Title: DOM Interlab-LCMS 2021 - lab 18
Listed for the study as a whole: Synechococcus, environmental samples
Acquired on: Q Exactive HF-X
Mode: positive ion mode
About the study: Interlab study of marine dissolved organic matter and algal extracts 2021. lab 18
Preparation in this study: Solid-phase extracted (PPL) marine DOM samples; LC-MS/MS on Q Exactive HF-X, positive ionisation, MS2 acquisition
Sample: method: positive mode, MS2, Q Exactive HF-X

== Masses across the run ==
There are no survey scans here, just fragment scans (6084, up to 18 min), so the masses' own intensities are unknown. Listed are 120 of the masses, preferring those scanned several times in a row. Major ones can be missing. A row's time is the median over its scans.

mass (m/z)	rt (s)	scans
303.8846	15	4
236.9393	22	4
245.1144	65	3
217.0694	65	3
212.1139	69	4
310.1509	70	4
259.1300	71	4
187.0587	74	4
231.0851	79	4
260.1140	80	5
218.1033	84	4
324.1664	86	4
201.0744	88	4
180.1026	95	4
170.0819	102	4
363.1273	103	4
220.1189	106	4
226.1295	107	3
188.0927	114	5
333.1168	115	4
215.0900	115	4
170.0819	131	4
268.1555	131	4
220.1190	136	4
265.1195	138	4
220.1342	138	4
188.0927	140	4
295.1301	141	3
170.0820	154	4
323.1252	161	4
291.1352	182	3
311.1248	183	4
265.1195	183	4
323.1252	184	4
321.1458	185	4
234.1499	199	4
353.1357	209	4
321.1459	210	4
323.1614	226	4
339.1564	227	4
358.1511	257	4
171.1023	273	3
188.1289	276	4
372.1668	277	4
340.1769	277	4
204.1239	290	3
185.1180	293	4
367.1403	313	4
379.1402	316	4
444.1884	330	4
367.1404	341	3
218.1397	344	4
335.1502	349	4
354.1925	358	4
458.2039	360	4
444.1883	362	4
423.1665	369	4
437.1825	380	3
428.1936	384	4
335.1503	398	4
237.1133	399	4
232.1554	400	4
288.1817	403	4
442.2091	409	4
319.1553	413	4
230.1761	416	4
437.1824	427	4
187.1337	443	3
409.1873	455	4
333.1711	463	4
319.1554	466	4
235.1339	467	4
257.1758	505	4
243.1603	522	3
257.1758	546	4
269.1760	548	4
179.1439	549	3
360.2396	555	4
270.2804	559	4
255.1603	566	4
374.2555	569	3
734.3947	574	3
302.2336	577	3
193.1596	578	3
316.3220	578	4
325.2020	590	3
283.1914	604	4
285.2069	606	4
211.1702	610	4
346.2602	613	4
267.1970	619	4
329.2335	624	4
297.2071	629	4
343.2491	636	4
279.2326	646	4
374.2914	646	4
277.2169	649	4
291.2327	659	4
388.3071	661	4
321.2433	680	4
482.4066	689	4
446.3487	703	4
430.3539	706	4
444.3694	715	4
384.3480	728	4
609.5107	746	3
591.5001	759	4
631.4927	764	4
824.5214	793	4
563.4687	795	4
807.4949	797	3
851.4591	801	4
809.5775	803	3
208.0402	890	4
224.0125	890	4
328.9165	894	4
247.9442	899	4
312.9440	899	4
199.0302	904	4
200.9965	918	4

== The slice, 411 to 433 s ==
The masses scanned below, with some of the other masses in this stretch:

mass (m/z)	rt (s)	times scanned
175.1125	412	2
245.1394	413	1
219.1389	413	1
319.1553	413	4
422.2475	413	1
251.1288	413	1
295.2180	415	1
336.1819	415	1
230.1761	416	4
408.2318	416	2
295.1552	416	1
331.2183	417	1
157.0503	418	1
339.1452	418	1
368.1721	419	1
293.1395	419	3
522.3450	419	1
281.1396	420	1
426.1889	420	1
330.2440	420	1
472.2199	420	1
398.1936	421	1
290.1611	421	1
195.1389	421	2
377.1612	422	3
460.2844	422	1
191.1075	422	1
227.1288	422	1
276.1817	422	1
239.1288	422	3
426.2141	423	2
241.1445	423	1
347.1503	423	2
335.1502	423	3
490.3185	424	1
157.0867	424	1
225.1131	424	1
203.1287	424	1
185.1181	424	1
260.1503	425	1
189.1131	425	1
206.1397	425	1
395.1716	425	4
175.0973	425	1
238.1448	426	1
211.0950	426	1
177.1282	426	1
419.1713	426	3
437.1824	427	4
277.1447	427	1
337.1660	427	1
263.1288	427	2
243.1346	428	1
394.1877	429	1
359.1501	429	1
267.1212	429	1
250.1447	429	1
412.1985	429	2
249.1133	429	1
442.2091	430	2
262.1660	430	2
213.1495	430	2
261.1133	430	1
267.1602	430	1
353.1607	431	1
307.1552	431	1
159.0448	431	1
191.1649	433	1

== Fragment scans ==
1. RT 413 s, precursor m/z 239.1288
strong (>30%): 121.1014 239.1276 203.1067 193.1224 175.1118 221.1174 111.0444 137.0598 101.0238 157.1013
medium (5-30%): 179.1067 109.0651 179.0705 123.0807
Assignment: The ion is C13H19O4+. Confidence 1.00.
Annotated peaks: 101.0238 = C4H5O3+; 109.0651 = C7H9O+; 111.0444 = C6H7O2+; 121.1014 = C9H13+; 123.0807 = C8H11O+; 137.0598 = C8H9O2+; 157.1013 = C12H13+; 175.1118 = C12H15O+ loss of CH2O2 + H2O; 179.0705 = C10H11O3+ loss of C3H8O; 179.1067 = C11H15O2+ loss of C2H4O2; 193.1224 = C12H17O2+ loss of CH2O2; 203.1067 = C13H15O2+ loss of 2 H2O; 221.1174 = C13H17O3+ loss of H2O; 239.1276 = C13H19O4+ (precursor)

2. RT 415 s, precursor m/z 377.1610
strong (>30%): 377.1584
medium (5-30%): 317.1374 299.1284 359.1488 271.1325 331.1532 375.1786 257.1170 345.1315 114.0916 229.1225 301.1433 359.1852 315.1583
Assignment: Likely formula C20H24O7 ([M+H]+, ion C20H25O7+). Confidence 0.71.
Annotated peaks: 229.1225 = C15H17O2+; 257.1170 = C16H17O3+; 271.1325 = C17H19O3+; 299.1284 = C18H19O4+ loss of C2H6O3; 301.1433 = C18H21O4+ loss of C2H4O3; 359.1488 = C20H23O6+ loss of H2O; 377.1584 = C20H25O7+ (precursor)

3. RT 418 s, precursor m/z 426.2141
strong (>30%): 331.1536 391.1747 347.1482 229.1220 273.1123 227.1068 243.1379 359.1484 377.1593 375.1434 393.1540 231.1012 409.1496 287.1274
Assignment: Tentative composition C21H32NO8+. Confidence 0.75.
Annotated peaks: 227.1068 = C15H15O2+; 229.1220 = C15H17O2+; 231.1012 = C14H15O3+; 243.1379 = C16H19O2+; 331.1536 = C19H23O5+; 347.1482 = C19H23O6+; 359.1484 = C20H23O6+; 377.1593 = C20H25O7+; 391.1747 = C21H27O7+ loss of H2O + NH3

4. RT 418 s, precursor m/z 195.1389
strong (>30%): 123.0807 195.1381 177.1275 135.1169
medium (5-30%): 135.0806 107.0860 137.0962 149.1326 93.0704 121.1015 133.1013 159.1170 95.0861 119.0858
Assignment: The ion is C12H19O2+. Confidence 1.00.
Annotated peaks: 93.0704 = C7H9+; 95.0861 = C7H11+; 107.0860 = C8H11+ loss of C4H8O2; 119.0858 = C9H11+ loss of C3H8O2; 121.1015 = C9H13+ loss of C3H6O2; 123.0807 = C8H11O+ loss of C4H8O; 133.1013 = C10H13+ loss of C2H6O2; 135.0806 = C9H11O+ loss of C3H8O; 135.1169 = C10H15+ loss of C2H4O2; 137.0962 = C9H13O+ loss of C3H6O; 149.1326 = C11H17+ loss of CH2O2; 159.1170 = C12H15+ loss of 2 H2O; 177.1275 = C12H17O+ loss of H2O; 195.1381 = C12H19O2+ (precursor)

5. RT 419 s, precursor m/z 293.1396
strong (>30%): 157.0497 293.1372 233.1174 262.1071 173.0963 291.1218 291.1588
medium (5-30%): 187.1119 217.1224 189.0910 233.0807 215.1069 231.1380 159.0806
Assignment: Neutral losses: C2H4O2 to 233.1174. No confident formula. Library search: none.

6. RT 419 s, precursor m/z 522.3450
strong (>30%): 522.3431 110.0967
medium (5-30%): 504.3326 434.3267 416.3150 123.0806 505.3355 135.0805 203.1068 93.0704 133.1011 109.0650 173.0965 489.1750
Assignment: Tentative composition C29H48NO7+. Confidence 0.81.
Annotated peaks: 93.0704 = C7H9+; 109.0650 = C7H9O+; 110.0967 = C7H12N+; 123.0806 = C8H11O+; 133.1011 = C10H13+; 135.0805 = C9H11O+; 173.0965 = C12H13O+; 203.1068 = C13H15O2+; 434.3267 = C26H44NO4+ loss of C3H4O3; 504.3326 = C29H46NO6+ loss of H2O; 522.3431 = C29H48NO7+ (precursor)

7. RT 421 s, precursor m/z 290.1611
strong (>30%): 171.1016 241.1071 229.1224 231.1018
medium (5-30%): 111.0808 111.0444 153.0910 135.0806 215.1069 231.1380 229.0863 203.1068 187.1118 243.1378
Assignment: Tentative composition C13H24NO6+. Confidence 0.56.
Annotated peaks: 111.0444 = C6H7O2+; 111.0808 = C7H11O+; 135.0806 = C9H11O+; 153.0910 = C9H13O2+; 171.1016 = C9H15O3+; 241.1071 = C12H17O5+

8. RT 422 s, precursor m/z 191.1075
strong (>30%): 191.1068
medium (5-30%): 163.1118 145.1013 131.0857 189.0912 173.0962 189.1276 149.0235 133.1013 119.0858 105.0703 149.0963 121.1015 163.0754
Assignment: The ion is C12H15O2+. Confidence 1.00.
Annotated peaks: 105.0703 = C8H9+ loss of C4H6O2; 119.0858 = C9H11+ loss of C3H4O2; 121.1015 = C9H13+ loss of C3H2O2; 131.0857 = C10H11+ loss of C2H4O2; 133.1013 = C10H13+ loss of C2H2O2; 145.1013 = C11H13+ loss of CH2O2; 149.0963 = C10H13O+ loss of C2H2O; 163.0754 = C10H11O2+ loss of C2H4; 163.1118 = C11H15O+ loss of CO; 173.0962 = C12H13O+ loss of H2O; 191.1068 = C12H15O2+ (precursor)

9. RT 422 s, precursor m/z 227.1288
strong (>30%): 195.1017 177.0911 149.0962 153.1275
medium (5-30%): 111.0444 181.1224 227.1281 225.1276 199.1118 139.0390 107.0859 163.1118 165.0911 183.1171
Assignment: The ion is C12H19O4+. Possibly formed in the source. Confidence 1.00.
Annotated peaks: 107.0859 = C8H11+; 111.0444 = C6H7O2+; 139.0390 = C7H7O3+ loss of C5H12O; 149.0962 = C10H13O+ loss of C2H6O3; 153.1275 = C10H17O+ loss of C2H2O3; 163.1118 = C11H15O+ loss of CH2O2 + H2O; 165.0911 = C10H13O2+ loss of C2H6O2; 177.0911 = C11H13O2+; 181.1224 = C11H17O2+ loss of CH2O2; 195.1017 = C11H15O3+ loss of CH4O; 227.1281 = C12H19O4+ (precursor)

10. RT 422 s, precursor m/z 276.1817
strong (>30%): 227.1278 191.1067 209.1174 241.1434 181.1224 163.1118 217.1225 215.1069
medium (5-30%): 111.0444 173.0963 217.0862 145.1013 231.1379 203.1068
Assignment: Likely formula C13H22O5 ([M+NH4]+, ion C13H26NO5+). Confidence 0.99.
Annotated peaks: 111.0444 = C6H7O2+; 145.1013 = C11H13+; 163.1118 = C11H15O+; 173.0963 = C12H13O+; 181.1224 = C11H17O2+; 191.1067 = C12H15O2+; 209.1174 = C12H17O3+; 227.1278 = C12H19O4+; 241.1434 = C13H21O4+ loss of H2O + NH3

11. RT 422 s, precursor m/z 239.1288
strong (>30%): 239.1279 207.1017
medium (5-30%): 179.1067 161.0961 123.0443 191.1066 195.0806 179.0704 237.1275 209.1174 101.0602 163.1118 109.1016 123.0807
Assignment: The ion is C13H19O4+. Confidence 1.00.
Annotated peaks: 101.0602 = C5H9O2+; 109.1016 = C8H13+; 123.0443 = C7H7O2+; 123.0807 = C8H11O+; 161.0961 = C11H13O+ loss of C2H6O3; 163.1118 = C11H15O+ loss of C2H4O3; 179.0704 = C10H11O3+ loss of C3H8O; 179.1067 = C11H15O2+ loss of C2H4O2; 191.1066 = C12H15O2+ loss of CH4O2; 207.1017 = C12H15O3+ loss of CH4O; 209.1174 = C12H17O3+ loss of CH2O; 239.1279 = C13H19O4+ (precursor)

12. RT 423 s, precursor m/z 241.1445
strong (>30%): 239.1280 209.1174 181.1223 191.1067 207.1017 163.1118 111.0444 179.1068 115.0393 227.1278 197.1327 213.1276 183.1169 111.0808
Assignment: Likely formula C13H20O4 ([M+H]+, ion C13H21O4+). Confidence 0.95.
Annotated peaks: 111.0444 = C6H7O2+; 111.0808 = C7H11O+; 115.0393 = C5H7O3+; 163.1118 = C11H15O+ loss of C2H6O3; 179.1068 = C11H15O2+ loss of C2H6O2; 181.1223 = C11H17O2+ loss of C2H4O2; 191.1067 = C12H15O2+; 207.1017 = C12H15O3+; 209.1174 = C12H17O3+ loss of CH4O; 227.1278 = C12H19O4+ loss of CH2

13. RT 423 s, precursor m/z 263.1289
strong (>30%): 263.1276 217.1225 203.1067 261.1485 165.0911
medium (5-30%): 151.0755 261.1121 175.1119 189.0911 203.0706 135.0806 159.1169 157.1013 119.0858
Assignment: Likely formula C15H18O4 ([M+H]+, ion C15H19O4+). Confidence 0.86.
Annotated peaks: 119.0858 = C9H11+; 135.0806 = C9H11O+; 151.0755 = C9H11O2+; 157.1013 = C12H13+; 159.1169 = C12H15+; 165.0911 = C10H13O2+ loss of C5H6O2; 175.1119 = C12H15O+ loss of C3H4O3; 189.0911 = C12H13O2+ loss of C3H6O2; 203.0706 = C12H11O3+ loss of C3H8O; 203.1067 = C13H15O2+ loss of C2H4O2; 217.1225 = C14H17O2+ loss of CH2O2; 263.1276 = C15H19O4+ (precursor)

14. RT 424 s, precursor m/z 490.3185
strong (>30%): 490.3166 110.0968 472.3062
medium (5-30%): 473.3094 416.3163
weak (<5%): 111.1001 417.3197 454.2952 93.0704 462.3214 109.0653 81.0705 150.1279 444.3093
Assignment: The ion is C28H44NO6+. Confidence 1.00.
Annotated peaks: 110.0968 = C7H12N+; 416.3163 = C26H42NO3+ loss of C2H2O3; 472.3062 = C28H42NO5+ loss of H2O; 490.3166 = C28H44NO6+ (precursor)

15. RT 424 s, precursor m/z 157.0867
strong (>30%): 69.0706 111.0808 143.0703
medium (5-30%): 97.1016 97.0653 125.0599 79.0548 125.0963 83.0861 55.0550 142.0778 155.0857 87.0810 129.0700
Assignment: The ion is C8H13O3+. Possibly formed in the source. Confidence 1.00.
Annotated peaks: 55.0550 = C4H7+; 69.0706 = C5H9+ loss of C3H4O3; 79.0548 = C6H7+ loss of C2H6O3; 83.0861 = C6H11+ loss of C2H2O3; 87.0810 = C5H11O+ loss of C3H2O2; 97.0653 = C6H9O+ loss of C2H4O2; 111.0808 = C7H11O+ loss of CH2O2; 125.0599 = C7H9O2+ loss of CH4O; 143.0703 = C7H11O3+ loss of CH2

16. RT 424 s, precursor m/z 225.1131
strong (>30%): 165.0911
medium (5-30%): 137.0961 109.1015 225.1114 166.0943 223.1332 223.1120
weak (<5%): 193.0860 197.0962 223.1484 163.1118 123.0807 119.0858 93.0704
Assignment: The ion is C12H17O4+. Confidence 1.00.
Annotated peaks: 109.1015 = C8H13+; 137.0961 = C9H13O+ loss of C3H4O3; 165.0911 = C10H13O2+ loss of C2H4O2; 193.0860 = C11H13O3+ loss of CH4O; 225.1114 = C12H17O4+ (precursor)

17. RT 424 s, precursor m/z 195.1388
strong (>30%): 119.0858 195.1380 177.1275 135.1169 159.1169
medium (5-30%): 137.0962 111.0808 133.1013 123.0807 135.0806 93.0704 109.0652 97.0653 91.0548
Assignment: The ion is C12H19O2+. Confidence 1.00.
Annotated peaks: 91.0548 = C7H7+; 93.0704 = C7H9+; 97.0653 = C6H9O+ loss of C6H10O; 109.0652 = C7H9O+ loss of C5H10O; 111.0808 = C7H11O+ loss of C5H8O; 119.0858 = C9H11+ loss of C3H8O2; 123.0807 = C8H11O+ loss of C4H8O; 133.1013 = C10H13+ loss of C2H6O2; 135.0806 = C9H11O+ loss of C3H8O; 135.1169 = C10H15+ loss of C2H4O2; 137.0962 = C9H13O+ loss of C3H6O; 159.1169 = C12H15+ loss of 2 H2O; 177.1275 = C12H17O+ loss of H2O; 195.1380 = C12H19O2+ (precursor)

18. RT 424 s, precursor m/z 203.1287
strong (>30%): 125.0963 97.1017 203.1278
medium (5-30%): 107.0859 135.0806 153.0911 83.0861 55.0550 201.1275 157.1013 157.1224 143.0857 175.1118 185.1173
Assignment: [M+H]+ of C10H18O4; a weak lead is COC(=O)CCCCCCCC(=O)O or something close to it. Confidence 0.51.
Annotated peaks: 55.0550 = C4H7+; 83.0861 = C6H11+; 97.1017 = C7H13+; 107.0859 = C8H11+; 125.0963 = C8H13O+ loss of C2H6O3; 135.0806 = C9H11O+; 153.0911 = C9H13O2+; 157.1224 = C9H17O2+ loss of CH2O2; 185.1173 = C10H17O3+ loss of H2O; 203.1278 = C10H19O4+ (precursor)
Possible structures for C10H18O4 [M+H]+ (probability): 38% COC(=O)CCCCCCCC(=O)O; 9% Sebacic acid, O=C(O)CCCCCCCCC(=O)O; 53% not listed

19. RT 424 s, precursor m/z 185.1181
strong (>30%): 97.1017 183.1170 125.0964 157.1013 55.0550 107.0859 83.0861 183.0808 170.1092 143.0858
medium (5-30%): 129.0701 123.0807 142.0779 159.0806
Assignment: Comes out with scan 18, and together they fit one molecule, C10H18O4, as [M+H]+ there and [M+H-H2O]+ here. That would make the ion C10H17O3+.
Annotated peaks: 55.0550 = C4H7+; 83.0861 = C6H11+; 97.1017 = C7H13+ loss of C3H4O3; 107.0859 = C8H11+ loss of C2H6O3; 123.0807 = C8H11O+ loss of C2H6O2; 125.0964 = C8H13O+ loss of C2H4O2

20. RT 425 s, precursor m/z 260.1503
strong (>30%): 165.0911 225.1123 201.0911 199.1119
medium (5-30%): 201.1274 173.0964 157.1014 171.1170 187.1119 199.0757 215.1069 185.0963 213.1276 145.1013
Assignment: Tentative composition C12H22NO5+. Some main peaks are unassigned, so the spectrum may be mixed.

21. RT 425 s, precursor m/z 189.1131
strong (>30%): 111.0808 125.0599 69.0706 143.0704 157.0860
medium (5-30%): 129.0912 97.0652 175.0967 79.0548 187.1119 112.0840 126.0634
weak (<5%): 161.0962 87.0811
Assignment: Likely formula C9H16O4 ([M+H]+, ion C9H17O4+). Confidence 0.97.
Annotated peaks: 69.0706 = C5H9+; 79.0548 = C6H7+; 87.0811 = C5H11O+; 97.0652 = C6H9O+ loss of C3H8O3; 111.0808 = C7H11O+ loss of C2H6O3; 125.0599 = C7H9O2+; 129.0912 = C7H13O2+ loss of C2H4O2; 143.0704 = C7H11O3+ loss of C2H6O; 157.0860 = C8H13O3+ loss of CH4O; 175.0967 = C8H15O4+ loss of CH2

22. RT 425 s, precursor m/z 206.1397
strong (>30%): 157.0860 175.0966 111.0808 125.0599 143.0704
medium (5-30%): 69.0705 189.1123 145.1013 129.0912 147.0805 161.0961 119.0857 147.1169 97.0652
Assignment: Likely formula C9H16O4 ([M+NH4]+, ion C9H20NO4+). Confidence 0.91.
Annotated peaks: 69.0705 = C5H9+; 97.0652 = C6H9O+; 111.0808 = C7H11O+; 125.0599 = C7H9O2+; 129.0912 = C7H13O2+ loss of C2H7NO2; 143.0704 = C7H11O3+; 157.0860 = C8H13O3+; 175.0966 = C8H15O4+ loss of CH5N; 189.1123 = C9H17O4+ loss of NH3
Possible structures for C9H16O4 [M+NH4]+ (probability): 7% Dimethyl pimelate, COC(=O)CCCCCC(=O)OC; 4% Azelaic acid, O=C(O)CCCCCCCC(=O)O; 3% dimethyl 2-butylpropanedioate, CCCCC(C(=O)OC)C(=O)OC; 86% not listed

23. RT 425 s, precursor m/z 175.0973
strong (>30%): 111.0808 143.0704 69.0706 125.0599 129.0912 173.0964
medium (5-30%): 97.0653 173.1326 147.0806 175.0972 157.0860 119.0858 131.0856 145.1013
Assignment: The ion is C8H15O4+. Possibly formed in the source. Confidence 1.00.
Annotated peaks: 69.0706 = C5H9+; 97.0653 = C6H9O+ loss of C2H6O3; 111.0808 = C7H11O+ loss of CH2O2 + H2O; 125.0599 = C7H9O2+; 129.0912 = C7H13O2+ loss of CH2O2; 143.0704 = C7H11O3+ loss of CH4O; 157.0860 = C8H13O3+ loss of H2O; 175.0972 = C8H15O4+ (precursor)

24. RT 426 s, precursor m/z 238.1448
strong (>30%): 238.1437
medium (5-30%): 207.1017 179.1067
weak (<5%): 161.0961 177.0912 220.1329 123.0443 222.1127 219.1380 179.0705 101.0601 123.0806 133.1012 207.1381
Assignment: The ion is C13H20NO3+. Confidence 0.99.
Annotated peaks: 101.0601 = C5H9O2+; 123.0443 = C7H7O2+; 123.0806 = C8H11O+; 133.1012 = C10H13+; 161.0961 = C11H13O+ loss of C2H7NO2; 177.0912 = C11H13O2+ loss of C2H7NO; 179.0705 = C10H11O3+ loss of C3H9N; 179.1067 = C11H15O2+ loss of C2H5NO; 207.1017 = C12H15O3+ loss of CH5N; 220.1329 = C13H18NO2+ loss of H2O; 222.1127 = C12H16NO3+ loss of CH4; 238.1437 = C13H20NO3+ (precursor)

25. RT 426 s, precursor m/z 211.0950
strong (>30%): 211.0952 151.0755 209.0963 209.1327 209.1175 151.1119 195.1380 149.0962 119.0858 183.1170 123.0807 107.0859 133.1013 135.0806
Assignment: Comes out with scan 21, and together they fit one molecule, C9H16O4, as [M+H]+ there and [M+Na]+ here. So this ion is probably C9H16NaO4+.

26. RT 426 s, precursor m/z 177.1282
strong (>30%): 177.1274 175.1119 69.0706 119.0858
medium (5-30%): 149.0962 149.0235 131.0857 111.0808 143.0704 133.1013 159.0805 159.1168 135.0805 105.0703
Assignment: The ion is C12H17O+. Confidence 1.00.
Annotated peaks: 69.0706 = C5H9+; 105.0703 = C8H9+ loss of C4H8O; 111.0808 = C7H11O+ loss of C5H6; 119.0858 = C9H11+ loss of C3H6O; 131.0857 = C10H11+ loss of C2H6O; 133.1013 = C10H13+ loss of C2H4O; 135.0805 = C9H11O+ loss of C3H6; 149.0962 = C10H13O+ loss of C2H4; 159.1168 = C12H15+ loss of H2O; 177.1274 = C12H17O+ (precursor)

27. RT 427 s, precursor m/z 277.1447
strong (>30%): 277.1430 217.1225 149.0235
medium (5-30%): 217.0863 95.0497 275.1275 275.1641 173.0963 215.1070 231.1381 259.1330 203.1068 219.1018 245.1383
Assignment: The ion is C16H21O4+. Confidence 1.00.
Annotated peaks: 95.0497 = C6H7O+; 149.0235 = C8H5O3+; 173.0963 = C12H13O+; 203.1068 = C13H15O2+ loss of C3H6O2; 215.1070 = C14H15O2+ loss of C2H6O2; 217.0863 = C13H13O3+ loss of C3H8O; 217.1225 = C14H17O2+ loss of C2H4O2; 219.1018 = C13H15O3+ loss of C3H6O; 231.1381 = C15H19O2+ loss of CH2O2; 259.1330 = C16H19O3+ loss of H2O; 277.1430 = C16H21O4+ (precursor)

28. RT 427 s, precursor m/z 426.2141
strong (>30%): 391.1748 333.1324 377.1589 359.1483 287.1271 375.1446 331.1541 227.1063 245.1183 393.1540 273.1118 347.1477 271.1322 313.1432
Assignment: Tentative composition C21H32NO8+. Confidence 0.57.
Annotated peaks: 227.1063 = C15H15O2+; 245.1183 = C15H17O3+; 313.1432 = C19H21O4+; 331.1541 = C19H23O5+; 359.1483 = C20H23O6+; 377.1589 = C20H25O7+; 391.1748 = C21H27O7+ loss of H2O + NH3

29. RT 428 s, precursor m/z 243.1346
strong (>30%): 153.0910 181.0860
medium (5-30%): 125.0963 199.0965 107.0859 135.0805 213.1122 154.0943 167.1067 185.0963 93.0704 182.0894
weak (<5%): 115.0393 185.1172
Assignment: Tentative composition C11H19N2O4+. Confidence 0.57.
Annotated peaks: 93.0704 = C7H9+; 107.0859 = C8H11+; 115.0393 = C5H7O3+; 125.0963 = C8H13O+; 135.0805 = C9H11O+; 153.0910 = C9H13O2+ loss of C2H6N2O2; 167.1067 = C10H15O2+ loss of CH4N2O2; 181.0860 = C10H13O3+ loss of CH6N2O; 185.1172 = C10H17O3+ loss of CH2N2O; 199.0965 = C10H15O4+ loss of CH4N2

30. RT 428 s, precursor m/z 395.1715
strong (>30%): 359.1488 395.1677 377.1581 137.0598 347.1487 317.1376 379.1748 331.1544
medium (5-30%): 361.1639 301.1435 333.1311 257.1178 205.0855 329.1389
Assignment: Neutral losses: 2 H2O to 359.1488, CH2O2 + H2O to 331.1544. No confident formula. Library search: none.

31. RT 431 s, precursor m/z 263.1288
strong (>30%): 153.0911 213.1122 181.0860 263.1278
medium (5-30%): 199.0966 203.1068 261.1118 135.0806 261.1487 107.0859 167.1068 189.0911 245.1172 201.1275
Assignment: The ion is C15H19O4+. Confidence 1.00.
Annotated peaks: 107.0859 = C8H11+; 135.0806 = C9H11O+; 153.0911 = C9H13O2+; 167.1068 = C10H15O2+ loss of C5H4O2; 181.0860 = C10H13O3+ loss of C5H6O; 189.0911 = C12H13O2+ loss of C3H6O2; 199.0966 = C10H15O4+ loss of C5H4; 201.1275 = C14H17O+ loss of CH2O3; 203.1068 = C13H15O2+ loss of C2H4O2; 213.1122 = C11H17O4+ loss of C4H2; 245.1172 = C15H17O3+ loss of H2O; 263.1278 = C15H19O4+ (precursor)

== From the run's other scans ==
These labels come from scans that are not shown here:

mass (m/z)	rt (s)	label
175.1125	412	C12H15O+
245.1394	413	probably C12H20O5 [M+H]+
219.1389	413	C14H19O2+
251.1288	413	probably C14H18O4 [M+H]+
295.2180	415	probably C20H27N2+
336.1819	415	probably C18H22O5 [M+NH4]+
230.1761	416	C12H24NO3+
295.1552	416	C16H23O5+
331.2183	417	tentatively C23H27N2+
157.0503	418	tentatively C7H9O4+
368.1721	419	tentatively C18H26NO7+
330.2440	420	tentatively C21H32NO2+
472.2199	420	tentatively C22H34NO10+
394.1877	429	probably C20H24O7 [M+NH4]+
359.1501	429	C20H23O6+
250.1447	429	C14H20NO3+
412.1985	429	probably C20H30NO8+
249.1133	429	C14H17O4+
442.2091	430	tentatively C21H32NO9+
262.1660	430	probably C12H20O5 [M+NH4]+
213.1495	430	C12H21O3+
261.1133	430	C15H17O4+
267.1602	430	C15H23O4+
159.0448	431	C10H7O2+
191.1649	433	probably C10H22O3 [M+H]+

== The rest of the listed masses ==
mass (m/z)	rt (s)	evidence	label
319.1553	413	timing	probably [M+H]+ of the molecule that gives 336.1819 (C18H22O5)
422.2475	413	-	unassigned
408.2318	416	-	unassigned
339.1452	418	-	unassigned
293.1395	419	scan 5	unassigned
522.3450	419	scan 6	tentatively C29H48NO7+
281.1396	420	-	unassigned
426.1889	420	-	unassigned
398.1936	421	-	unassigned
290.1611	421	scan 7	tentatively C13H24NO6+
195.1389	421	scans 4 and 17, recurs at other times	C12H19O2+ (perhaps background, or a peak's tail)
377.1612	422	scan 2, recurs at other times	probably C20H24O7 [M+H]+ (perhaps background, or a peak's tail)
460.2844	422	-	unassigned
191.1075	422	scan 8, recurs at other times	C12H15O2+ (perhaps background, or a peak's tail)
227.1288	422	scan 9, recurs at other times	C12H19O4+ (perhaps background, or a peak's tail)
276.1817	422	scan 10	probably C13H22O5 [M+NH4]+
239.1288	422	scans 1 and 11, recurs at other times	C13H19O4+ (perhaps background, or a peak's tail)
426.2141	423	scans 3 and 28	tentatively C21H32NO8+
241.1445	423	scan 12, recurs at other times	probably C13H20O4 [M+H]+ (perhaps background, or a peak's tail)
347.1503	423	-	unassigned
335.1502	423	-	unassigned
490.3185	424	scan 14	C28H44NO6+
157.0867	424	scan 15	C8H13O3+
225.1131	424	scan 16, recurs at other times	C12H17O4+ (perhaps background, or a peak's tail)
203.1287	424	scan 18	tentatively COC(=O)CCCCCCCC(=O)O or an isomer, C10H18O4 [M+H]+
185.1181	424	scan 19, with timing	probably [M+H-H2O]+ of the molecule that gives 203.1287 (tentatively COC(=O)CCCCCCCC(=O)O or an isomer)
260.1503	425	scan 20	tentatively C12H22NO5+ (the spectrum may be mixed)
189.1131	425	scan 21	probably C9H16O4 [M+H]+
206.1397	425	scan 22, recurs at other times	probably C9H16O4 [M+NH4]+ (perhaps background, or a peak's tail)
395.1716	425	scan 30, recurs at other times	unassigned (perhaps background, or a peak's tail)
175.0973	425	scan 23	C8H15O4+
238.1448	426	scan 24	C13H20NO3+
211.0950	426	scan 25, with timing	probably [M+Na]+ of the molecule that gives 189.1131 (C9H16O4)
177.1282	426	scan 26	C12H17O+
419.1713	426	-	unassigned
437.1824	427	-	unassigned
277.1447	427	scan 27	C16H21O4+
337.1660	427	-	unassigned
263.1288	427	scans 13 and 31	probably C15H18O4 [M+H]+
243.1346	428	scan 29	tentatively C11H19N2O4+
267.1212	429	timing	probably [M+Na]+ of the molecule that gives 262.1660 (C12H20O5)
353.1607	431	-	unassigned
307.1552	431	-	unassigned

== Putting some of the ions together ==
- At 415 s, 2 masses probably come from one molecule, C18H22O5: 336.1819 [M+NH4]+ and 319.1553 [M+H]+.
- At 424 s, 2 masses probably come from one molecule, tentatively COC(=O)CCCCCCCC(=O)O or an isomer (C10H18O4): 203.1287 [M+H]+ and 185.1181 [M+H-H2O]+.
- At 425 s, 2 masses probably come from one molecule, C9H16O4: 189.1131 [M+H]+ and 211.0950 [M+Na]+.
- At 430 s, 2 masses probably come from one molecule, C12H20O5: 262.1660 [M+NH4]+ and 267.1212 [M+Na]+.